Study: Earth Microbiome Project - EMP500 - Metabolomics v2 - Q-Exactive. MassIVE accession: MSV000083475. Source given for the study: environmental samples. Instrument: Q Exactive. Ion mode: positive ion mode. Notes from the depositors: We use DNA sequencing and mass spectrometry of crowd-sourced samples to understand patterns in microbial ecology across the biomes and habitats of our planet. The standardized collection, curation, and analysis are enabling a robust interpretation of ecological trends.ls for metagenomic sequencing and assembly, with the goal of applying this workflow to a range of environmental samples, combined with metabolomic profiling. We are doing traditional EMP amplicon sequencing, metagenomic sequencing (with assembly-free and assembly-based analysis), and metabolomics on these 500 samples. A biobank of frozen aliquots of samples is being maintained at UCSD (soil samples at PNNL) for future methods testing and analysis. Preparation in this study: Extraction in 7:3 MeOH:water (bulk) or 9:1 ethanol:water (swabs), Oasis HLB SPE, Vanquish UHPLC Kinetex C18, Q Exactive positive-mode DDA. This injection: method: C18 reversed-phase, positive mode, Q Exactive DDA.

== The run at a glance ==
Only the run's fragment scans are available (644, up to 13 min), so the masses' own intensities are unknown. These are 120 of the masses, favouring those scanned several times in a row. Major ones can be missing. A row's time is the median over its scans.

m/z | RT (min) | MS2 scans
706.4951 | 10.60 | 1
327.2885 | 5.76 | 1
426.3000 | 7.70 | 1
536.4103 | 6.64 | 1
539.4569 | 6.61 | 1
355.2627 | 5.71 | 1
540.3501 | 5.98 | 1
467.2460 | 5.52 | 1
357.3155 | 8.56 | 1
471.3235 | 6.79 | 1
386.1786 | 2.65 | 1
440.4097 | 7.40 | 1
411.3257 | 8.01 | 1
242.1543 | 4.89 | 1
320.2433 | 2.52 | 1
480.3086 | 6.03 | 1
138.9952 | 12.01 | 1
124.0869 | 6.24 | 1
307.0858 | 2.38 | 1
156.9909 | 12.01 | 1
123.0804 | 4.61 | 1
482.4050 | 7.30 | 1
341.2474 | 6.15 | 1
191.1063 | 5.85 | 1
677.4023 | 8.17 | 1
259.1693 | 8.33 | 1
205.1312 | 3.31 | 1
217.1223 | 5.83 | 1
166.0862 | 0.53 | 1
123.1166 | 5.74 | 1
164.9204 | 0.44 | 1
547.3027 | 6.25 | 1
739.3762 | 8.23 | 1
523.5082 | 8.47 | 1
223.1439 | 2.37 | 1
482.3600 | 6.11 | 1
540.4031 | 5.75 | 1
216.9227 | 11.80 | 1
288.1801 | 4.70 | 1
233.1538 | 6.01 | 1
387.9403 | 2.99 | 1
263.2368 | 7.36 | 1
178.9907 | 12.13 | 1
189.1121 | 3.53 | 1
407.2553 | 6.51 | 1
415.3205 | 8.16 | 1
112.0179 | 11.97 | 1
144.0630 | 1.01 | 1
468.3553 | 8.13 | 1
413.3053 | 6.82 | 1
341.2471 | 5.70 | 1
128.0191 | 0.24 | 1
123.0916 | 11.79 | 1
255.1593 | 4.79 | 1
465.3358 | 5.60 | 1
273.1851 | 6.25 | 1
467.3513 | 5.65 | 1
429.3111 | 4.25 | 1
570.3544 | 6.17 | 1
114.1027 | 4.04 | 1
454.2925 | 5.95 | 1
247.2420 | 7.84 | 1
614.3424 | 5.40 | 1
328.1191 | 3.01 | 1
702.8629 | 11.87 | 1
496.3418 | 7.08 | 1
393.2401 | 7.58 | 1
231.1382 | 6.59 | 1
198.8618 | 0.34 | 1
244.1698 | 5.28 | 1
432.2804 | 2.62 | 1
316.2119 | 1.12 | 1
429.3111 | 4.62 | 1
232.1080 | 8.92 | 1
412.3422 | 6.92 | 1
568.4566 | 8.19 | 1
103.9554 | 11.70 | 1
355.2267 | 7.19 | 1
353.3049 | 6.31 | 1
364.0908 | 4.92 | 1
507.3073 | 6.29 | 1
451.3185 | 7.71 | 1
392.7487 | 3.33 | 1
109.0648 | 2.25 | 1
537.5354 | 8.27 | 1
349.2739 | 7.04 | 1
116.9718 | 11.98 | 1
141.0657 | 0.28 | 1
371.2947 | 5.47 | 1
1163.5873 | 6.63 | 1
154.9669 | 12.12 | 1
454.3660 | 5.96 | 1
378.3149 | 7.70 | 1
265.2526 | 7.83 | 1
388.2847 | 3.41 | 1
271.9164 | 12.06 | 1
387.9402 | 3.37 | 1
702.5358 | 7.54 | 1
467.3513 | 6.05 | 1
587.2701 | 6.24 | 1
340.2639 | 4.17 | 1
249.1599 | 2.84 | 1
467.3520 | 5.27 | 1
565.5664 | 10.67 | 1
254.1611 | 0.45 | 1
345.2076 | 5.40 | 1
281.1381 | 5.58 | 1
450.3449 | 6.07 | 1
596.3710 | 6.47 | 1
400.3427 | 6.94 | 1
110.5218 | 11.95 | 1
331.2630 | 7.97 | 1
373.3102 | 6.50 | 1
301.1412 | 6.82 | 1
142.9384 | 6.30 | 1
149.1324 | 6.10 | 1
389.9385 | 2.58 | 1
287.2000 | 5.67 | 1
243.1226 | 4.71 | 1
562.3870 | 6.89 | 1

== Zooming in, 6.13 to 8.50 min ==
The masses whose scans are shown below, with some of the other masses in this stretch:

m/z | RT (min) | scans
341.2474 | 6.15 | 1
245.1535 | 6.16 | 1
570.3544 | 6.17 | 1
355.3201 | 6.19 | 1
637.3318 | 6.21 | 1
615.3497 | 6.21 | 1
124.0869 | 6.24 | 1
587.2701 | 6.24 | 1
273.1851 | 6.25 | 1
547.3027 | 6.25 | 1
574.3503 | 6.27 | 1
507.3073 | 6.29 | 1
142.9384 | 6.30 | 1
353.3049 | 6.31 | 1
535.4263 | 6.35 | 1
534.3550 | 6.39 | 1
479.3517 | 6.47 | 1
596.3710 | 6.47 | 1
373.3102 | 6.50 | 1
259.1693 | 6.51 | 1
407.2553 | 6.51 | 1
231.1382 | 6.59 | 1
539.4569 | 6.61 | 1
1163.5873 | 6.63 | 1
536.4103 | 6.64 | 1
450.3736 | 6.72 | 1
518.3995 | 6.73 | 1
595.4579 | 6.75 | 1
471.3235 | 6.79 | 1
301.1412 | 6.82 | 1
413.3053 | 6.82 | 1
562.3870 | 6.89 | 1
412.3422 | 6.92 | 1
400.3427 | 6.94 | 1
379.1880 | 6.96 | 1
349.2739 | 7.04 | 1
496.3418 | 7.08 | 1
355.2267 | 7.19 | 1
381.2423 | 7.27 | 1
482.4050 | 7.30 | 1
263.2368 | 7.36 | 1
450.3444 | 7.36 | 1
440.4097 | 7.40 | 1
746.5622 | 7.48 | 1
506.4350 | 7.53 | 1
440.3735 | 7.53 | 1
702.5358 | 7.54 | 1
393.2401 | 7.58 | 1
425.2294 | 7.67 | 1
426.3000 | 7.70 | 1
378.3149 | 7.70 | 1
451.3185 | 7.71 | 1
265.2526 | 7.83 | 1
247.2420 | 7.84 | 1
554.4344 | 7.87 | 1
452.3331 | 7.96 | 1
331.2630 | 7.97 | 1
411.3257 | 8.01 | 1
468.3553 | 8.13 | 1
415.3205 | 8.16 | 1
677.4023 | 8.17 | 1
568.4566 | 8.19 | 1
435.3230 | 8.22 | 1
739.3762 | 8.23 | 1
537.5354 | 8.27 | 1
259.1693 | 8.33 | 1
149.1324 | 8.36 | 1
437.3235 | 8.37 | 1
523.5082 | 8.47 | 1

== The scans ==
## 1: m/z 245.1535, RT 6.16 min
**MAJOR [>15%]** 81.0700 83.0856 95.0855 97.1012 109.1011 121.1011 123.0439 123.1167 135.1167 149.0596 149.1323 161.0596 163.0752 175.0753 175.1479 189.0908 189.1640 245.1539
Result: Mass differences fit C4H8 to 189.0908. Small ions: 123.1167 C9H15+, 123.0439 C7H7O2+, 109.1011 C8H13+, 95.0855 C7H11+, 81.0700 C6H9+. No confident formula. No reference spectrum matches.

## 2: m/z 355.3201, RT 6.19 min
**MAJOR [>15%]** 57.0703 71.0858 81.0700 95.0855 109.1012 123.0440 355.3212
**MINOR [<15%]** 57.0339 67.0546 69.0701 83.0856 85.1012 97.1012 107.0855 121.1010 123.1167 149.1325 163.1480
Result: Ion formula C22H43O3+; adduct and structure open.

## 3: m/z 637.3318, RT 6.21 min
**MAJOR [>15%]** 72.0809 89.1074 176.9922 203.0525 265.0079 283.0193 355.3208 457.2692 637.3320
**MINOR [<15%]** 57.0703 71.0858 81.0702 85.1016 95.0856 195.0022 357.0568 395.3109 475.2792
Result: Mass differences fit C6H10O5 to 475.2792, C6H12O6 to 457.2692. Peaks explained: 355.3208 C22H43O3+, 283.0193 C6H13NaO9P+. Ion C28H55NaO12P+, likely [M+Na]+ of C28H55O12P; structure open.

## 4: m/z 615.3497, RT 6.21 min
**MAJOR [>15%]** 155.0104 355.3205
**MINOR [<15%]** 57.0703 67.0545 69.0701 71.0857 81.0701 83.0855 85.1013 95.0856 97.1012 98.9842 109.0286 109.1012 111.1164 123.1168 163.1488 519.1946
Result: Elutes with scan 3, and together they fit one molecule, C28H55O12P, as [M+Na]+ there and [M+H]+ here. A weak lead: LPI 19:0, C28H55O12P, [M+H]+.

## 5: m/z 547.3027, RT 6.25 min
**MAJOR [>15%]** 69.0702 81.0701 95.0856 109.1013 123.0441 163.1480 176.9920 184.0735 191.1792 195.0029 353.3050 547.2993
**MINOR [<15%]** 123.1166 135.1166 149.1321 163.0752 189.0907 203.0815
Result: Small ions: 163.1480 C12H19+, 123.0441 C7H7O2+, 95.0856 C7H11+, 81.0701 C6H9+, 69.0702 C5H9+. No confident formula. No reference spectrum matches.

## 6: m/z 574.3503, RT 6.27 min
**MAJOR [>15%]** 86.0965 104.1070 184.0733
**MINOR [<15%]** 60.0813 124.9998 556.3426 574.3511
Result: Assigned product ions: 184.0733 C5H15NO4P+, 104.1070 C5H14NO+. Best ion formula, uncertain: C29H53NO8P+.

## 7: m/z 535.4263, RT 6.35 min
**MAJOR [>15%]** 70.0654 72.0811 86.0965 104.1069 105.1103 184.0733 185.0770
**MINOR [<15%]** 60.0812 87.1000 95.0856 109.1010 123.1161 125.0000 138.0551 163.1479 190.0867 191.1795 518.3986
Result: Small ions: 138.0551 C7H8NO2+, 104.1069 C5H14NO+, 86.0965 C5H12N+, 72.0811 C4H10N+, 70.0654 C4H8N+. Commonly read as 104.1069 (choline), 70.0654 (proline immonium), though other structures fit. No confident formula. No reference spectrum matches.

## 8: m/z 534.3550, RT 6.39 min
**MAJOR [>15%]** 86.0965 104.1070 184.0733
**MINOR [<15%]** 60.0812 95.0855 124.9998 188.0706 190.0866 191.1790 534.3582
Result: Fragments: 184.0733 C5H15NO4P+, 104.1070 C5H14NO+. Fragments are those of a lysophosphatidylcholine. Mass fits LPC 19:2, C27H52NO7P, as [M+H]+.

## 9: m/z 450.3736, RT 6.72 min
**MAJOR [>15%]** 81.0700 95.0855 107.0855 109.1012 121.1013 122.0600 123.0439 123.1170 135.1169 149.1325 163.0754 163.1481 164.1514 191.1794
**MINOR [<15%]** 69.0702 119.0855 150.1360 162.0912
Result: Small ions: 163.1481 C12H19+, 149.1325 C11H17+, 123.0439 C7H7O2+, 122.0600 C7H8NO+, 95.0855 C7H11+. No confident formula. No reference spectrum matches.

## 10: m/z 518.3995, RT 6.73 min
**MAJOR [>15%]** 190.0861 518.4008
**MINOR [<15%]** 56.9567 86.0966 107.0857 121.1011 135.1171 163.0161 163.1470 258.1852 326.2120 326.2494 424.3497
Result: Small ions: 135.1171 C10H15+, 121.1011 C9H13+, 107.0857 C8H11+, 86.0966 C5H12N+. Commonly read as 86.0966 (leucine or isoleucine immonium), though other structures fit. Ranked ion formulas (unconfirmed): C35H52NO2+, score 0.86. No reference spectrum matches.

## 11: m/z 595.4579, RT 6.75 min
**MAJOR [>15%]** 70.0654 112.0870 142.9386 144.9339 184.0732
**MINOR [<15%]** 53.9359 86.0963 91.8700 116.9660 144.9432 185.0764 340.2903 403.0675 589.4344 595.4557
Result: Small ions: 112.0870 C5H10N3+, 70.0654 C4H8N+. Commonly read as 70.0654 (proline immonium), though other structures fit. No confident formula. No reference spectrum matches.

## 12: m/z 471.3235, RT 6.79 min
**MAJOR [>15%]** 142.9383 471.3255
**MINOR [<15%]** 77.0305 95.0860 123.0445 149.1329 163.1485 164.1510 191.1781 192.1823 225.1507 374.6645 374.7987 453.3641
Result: Best ion formula, uncertain: C31H44NaO2+. Another ion of the same compound would help confirm this.

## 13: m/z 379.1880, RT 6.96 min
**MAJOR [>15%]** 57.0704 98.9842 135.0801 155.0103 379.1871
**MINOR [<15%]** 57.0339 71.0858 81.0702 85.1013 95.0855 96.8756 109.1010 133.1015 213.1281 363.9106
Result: Best ion formula, uncertain: C22H28NaO4+. Another ion of the same compound would help confirm this.

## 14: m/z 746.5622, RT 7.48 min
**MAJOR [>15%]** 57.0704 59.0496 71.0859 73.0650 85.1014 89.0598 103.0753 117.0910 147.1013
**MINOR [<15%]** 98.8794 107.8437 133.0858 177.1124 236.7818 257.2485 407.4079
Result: Peaks explained: 103.0753 C5H11O2+, 59.0496 C3H7O+. Tentatively CCCCCCCCCCCCOCCOCCOCCOCCOCCOCCOCCOCCOCCOCCOCCOCCOC or a related isomer (C37H76O13, [M+NH4]+). Class: Organooxygen compounds.

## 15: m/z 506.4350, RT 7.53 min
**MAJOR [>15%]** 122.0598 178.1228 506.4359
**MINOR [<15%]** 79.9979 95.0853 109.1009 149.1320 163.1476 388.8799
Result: Small ions: 163.1476 C12H19+, 149.1320 C11H17+, 122.0598 C7H8NO+, 109.1009 C8H13+, 95.0853 C7H11+. Ranked ion formulas (unconfirmed): C35H56NO+, score 0.87. If right, neutral C35H55NO, [M+H]+. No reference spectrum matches.

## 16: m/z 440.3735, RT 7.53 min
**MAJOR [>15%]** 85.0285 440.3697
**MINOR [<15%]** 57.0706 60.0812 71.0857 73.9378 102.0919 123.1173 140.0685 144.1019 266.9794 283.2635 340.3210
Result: Fragments: 85.0285 C4H5O2+, 60.0812 C3H10N+. Best ion formula, uncertain: C26H50NO4+.

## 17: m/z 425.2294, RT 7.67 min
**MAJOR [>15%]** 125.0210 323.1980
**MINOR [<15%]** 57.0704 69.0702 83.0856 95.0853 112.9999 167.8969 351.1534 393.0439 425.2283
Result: Peaks explained: 323.1980 C20H28NaO2+, 125.0210 C4H6NaO3+, 83.0856 C6H11+, 69.0702 C5H9+. Best ion formula, uncertain: C24H34NaO5+.
Chance of each structure for C24H34O5 [M+Na]+: CC(=O)OCC(=O)C1(O)CCC2C3CC(C)C4=CC(=O)CCC4(C)C3CCC21C, p=0.11 | other, p=0.89

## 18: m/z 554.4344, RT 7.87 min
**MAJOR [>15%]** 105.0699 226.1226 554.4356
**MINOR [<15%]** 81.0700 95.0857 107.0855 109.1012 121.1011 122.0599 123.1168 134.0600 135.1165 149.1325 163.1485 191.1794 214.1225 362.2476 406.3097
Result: Small ions: 123.1168 C9H15+, 109.1012 C8H13+, 105.0699 C8H9+, 95.0857 C7H11+, 81.0700 C6H9+. Ranked ion formulas (unconfirmed): C39H56NO+, score 0.19; C31H60N3O3S+, score 0.10. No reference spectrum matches.

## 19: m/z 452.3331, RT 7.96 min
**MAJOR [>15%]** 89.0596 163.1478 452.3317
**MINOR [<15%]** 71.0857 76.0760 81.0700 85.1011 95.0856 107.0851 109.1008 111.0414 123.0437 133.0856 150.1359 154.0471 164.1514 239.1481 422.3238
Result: Small ions: 163.1478 C12H19+, 133.0856 C6H13O3+, 123.0437 C7H7O2+, 89.0596 C4H9O2+, 85.1011 C6H13+. Commonly read as 133.0856 (polyethylene glycol unit), 89.0596 (polyethylene glycol unit), though other structures fit. No confident formula. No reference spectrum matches.

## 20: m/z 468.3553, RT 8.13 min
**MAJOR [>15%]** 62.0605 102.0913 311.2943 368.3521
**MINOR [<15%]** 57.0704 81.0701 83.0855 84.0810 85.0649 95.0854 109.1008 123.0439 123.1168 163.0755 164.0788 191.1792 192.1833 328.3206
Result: Small ions: 123.0439 C7H7O2+, 102.0913 C5H12NO+, 85.0649 C5H9O+, 81.0701 C6H9+, 62.0605 C2H8NO+. No confident formula. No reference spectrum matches.

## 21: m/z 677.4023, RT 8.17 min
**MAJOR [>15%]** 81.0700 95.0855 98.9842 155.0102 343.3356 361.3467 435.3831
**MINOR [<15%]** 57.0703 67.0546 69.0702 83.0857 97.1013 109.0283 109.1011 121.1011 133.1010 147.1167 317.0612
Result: Small ions: 133.1010 C10H13+, 121.1011 C9H13+, 95.0855 C7H11+, 81.0700 C6H9+, 67.0546 C5H7+. Ranked ion formulas (unconfirmed): C34H62O11P+, score 0.51; C39H58NaO8+, score 0.14. If right, neutral C34H61O11P, [M+H]+. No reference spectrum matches.

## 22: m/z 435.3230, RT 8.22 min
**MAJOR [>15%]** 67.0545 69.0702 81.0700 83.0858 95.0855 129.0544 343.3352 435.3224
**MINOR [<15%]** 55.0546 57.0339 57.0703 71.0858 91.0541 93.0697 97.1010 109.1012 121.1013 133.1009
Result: Best ion formula, uncertain: C28H44NaO2+. Another ion of the same compound would help confirm this.

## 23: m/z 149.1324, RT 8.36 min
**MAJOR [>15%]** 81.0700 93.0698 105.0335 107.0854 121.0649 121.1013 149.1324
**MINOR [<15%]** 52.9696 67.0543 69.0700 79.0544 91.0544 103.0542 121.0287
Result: Mass differences fit C2H4 to 121.1013, C3H6 to 107.0854, C4H8 to 93.0698, C5H8 to 81.0700. Ion formula C11H17+; adduct and structure open.

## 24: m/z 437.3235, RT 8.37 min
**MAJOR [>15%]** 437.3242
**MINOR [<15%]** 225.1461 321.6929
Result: Best ion formula, uncertain: C24H46NaO5+. Another ion of the same compound would help confirm this.

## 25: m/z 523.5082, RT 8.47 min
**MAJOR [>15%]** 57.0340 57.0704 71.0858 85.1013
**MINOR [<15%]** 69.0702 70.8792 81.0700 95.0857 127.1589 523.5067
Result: Best ion formula, uncertain: C34H67O3+.

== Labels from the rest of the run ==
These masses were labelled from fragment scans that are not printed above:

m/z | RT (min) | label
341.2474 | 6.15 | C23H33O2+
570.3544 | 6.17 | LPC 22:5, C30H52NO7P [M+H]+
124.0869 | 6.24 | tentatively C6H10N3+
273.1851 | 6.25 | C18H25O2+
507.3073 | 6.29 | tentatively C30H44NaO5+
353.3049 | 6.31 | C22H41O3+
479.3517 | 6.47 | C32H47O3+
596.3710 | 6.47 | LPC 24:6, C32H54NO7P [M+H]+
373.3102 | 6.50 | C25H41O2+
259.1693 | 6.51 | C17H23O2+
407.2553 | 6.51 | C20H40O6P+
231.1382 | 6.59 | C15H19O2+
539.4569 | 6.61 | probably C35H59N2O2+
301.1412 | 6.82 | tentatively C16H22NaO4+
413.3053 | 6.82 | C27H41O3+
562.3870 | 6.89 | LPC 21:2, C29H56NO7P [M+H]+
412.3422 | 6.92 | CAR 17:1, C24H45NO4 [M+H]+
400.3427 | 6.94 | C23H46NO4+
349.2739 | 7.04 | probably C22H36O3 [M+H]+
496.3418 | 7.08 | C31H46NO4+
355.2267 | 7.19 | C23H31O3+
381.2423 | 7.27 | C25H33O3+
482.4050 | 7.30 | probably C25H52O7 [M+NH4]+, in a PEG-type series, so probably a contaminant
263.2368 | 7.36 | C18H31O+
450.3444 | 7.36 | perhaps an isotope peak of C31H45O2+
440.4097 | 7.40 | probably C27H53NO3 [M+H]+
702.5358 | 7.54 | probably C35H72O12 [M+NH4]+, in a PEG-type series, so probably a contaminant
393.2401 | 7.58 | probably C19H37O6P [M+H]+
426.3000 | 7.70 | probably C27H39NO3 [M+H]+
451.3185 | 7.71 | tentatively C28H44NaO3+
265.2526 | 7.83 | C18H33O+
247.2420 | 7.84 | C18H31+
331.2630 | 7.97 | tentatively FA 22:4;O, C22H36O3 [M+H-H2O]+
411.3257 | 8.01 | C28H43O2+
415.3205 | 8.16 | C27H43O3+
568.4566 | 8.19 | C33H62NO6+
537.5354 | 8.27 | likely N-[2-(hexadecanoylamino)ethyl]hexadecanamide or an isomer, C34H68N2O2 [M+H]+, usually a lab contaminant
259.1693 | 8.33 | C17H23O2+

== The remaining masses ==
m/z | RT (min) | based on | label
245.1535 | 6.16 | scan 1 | unassigned
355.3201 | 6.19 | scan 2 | C22H43O3+
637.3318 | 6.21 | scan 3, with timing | probably [M+Na]+ of the molecule that gives 615.3497 (tentatively LPI 19:0)
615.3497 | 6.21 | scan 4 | tentatively LPI 19:0, C28H55O12P [M+H]+
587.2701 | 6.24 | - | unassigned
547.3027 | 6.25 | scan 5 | unassigned
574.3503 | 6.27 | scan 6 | tentatively C29H53NO8P+
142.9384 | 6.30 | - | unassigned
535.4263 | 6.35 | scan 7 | unassigned
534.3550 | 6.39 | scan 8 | LPC 19:2, C27H52NO7P [M+H]+
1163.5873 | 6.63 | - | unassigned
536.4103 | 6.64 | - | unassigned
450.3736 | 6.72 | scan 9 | unassigned
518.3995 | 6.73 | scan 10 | unassigned
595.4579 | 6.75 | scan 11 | unassigned
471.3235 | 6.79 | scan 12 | tentatively C31H44NaO2+
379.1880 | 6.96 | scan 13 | tentatively C22H28NaO4+
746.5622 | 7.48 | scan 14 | tentatively CCCCCCCCCCCCOCCOCCOCCOCCOCCOCCOCCOCCOCCOCCOCCOCCOC or an isomer, C37H76O13 [M+NH4]+, usually a lab contaminant
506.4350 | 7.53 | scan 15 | unassigned
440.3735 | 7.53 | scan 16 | tentatively C26H50NO4+
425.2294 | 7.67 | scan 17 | tentatively C24H34NaO5+
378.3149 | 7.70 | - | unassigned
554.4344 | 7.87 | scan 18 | unassigned
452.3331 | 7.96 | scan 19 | unassigned
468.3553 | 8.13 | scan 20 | unassigned
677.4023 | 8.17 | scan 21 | unassigned
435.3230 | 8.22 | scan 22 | tentatively C28H44NaO2+
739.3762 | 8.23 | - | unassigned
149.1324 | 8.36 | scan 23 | C11H17+
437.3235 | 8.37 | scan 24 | tentatively C24H46NaO5+
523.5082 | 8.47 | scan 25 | tentatively C34H67O3+

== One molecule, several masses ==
- At 6.21 min, 2 masses probably come from one molecule, tentatively LPI 19:0 (C28H55O12P): 615.3497 [M+H]+ and 637.3318 [M+Na]+.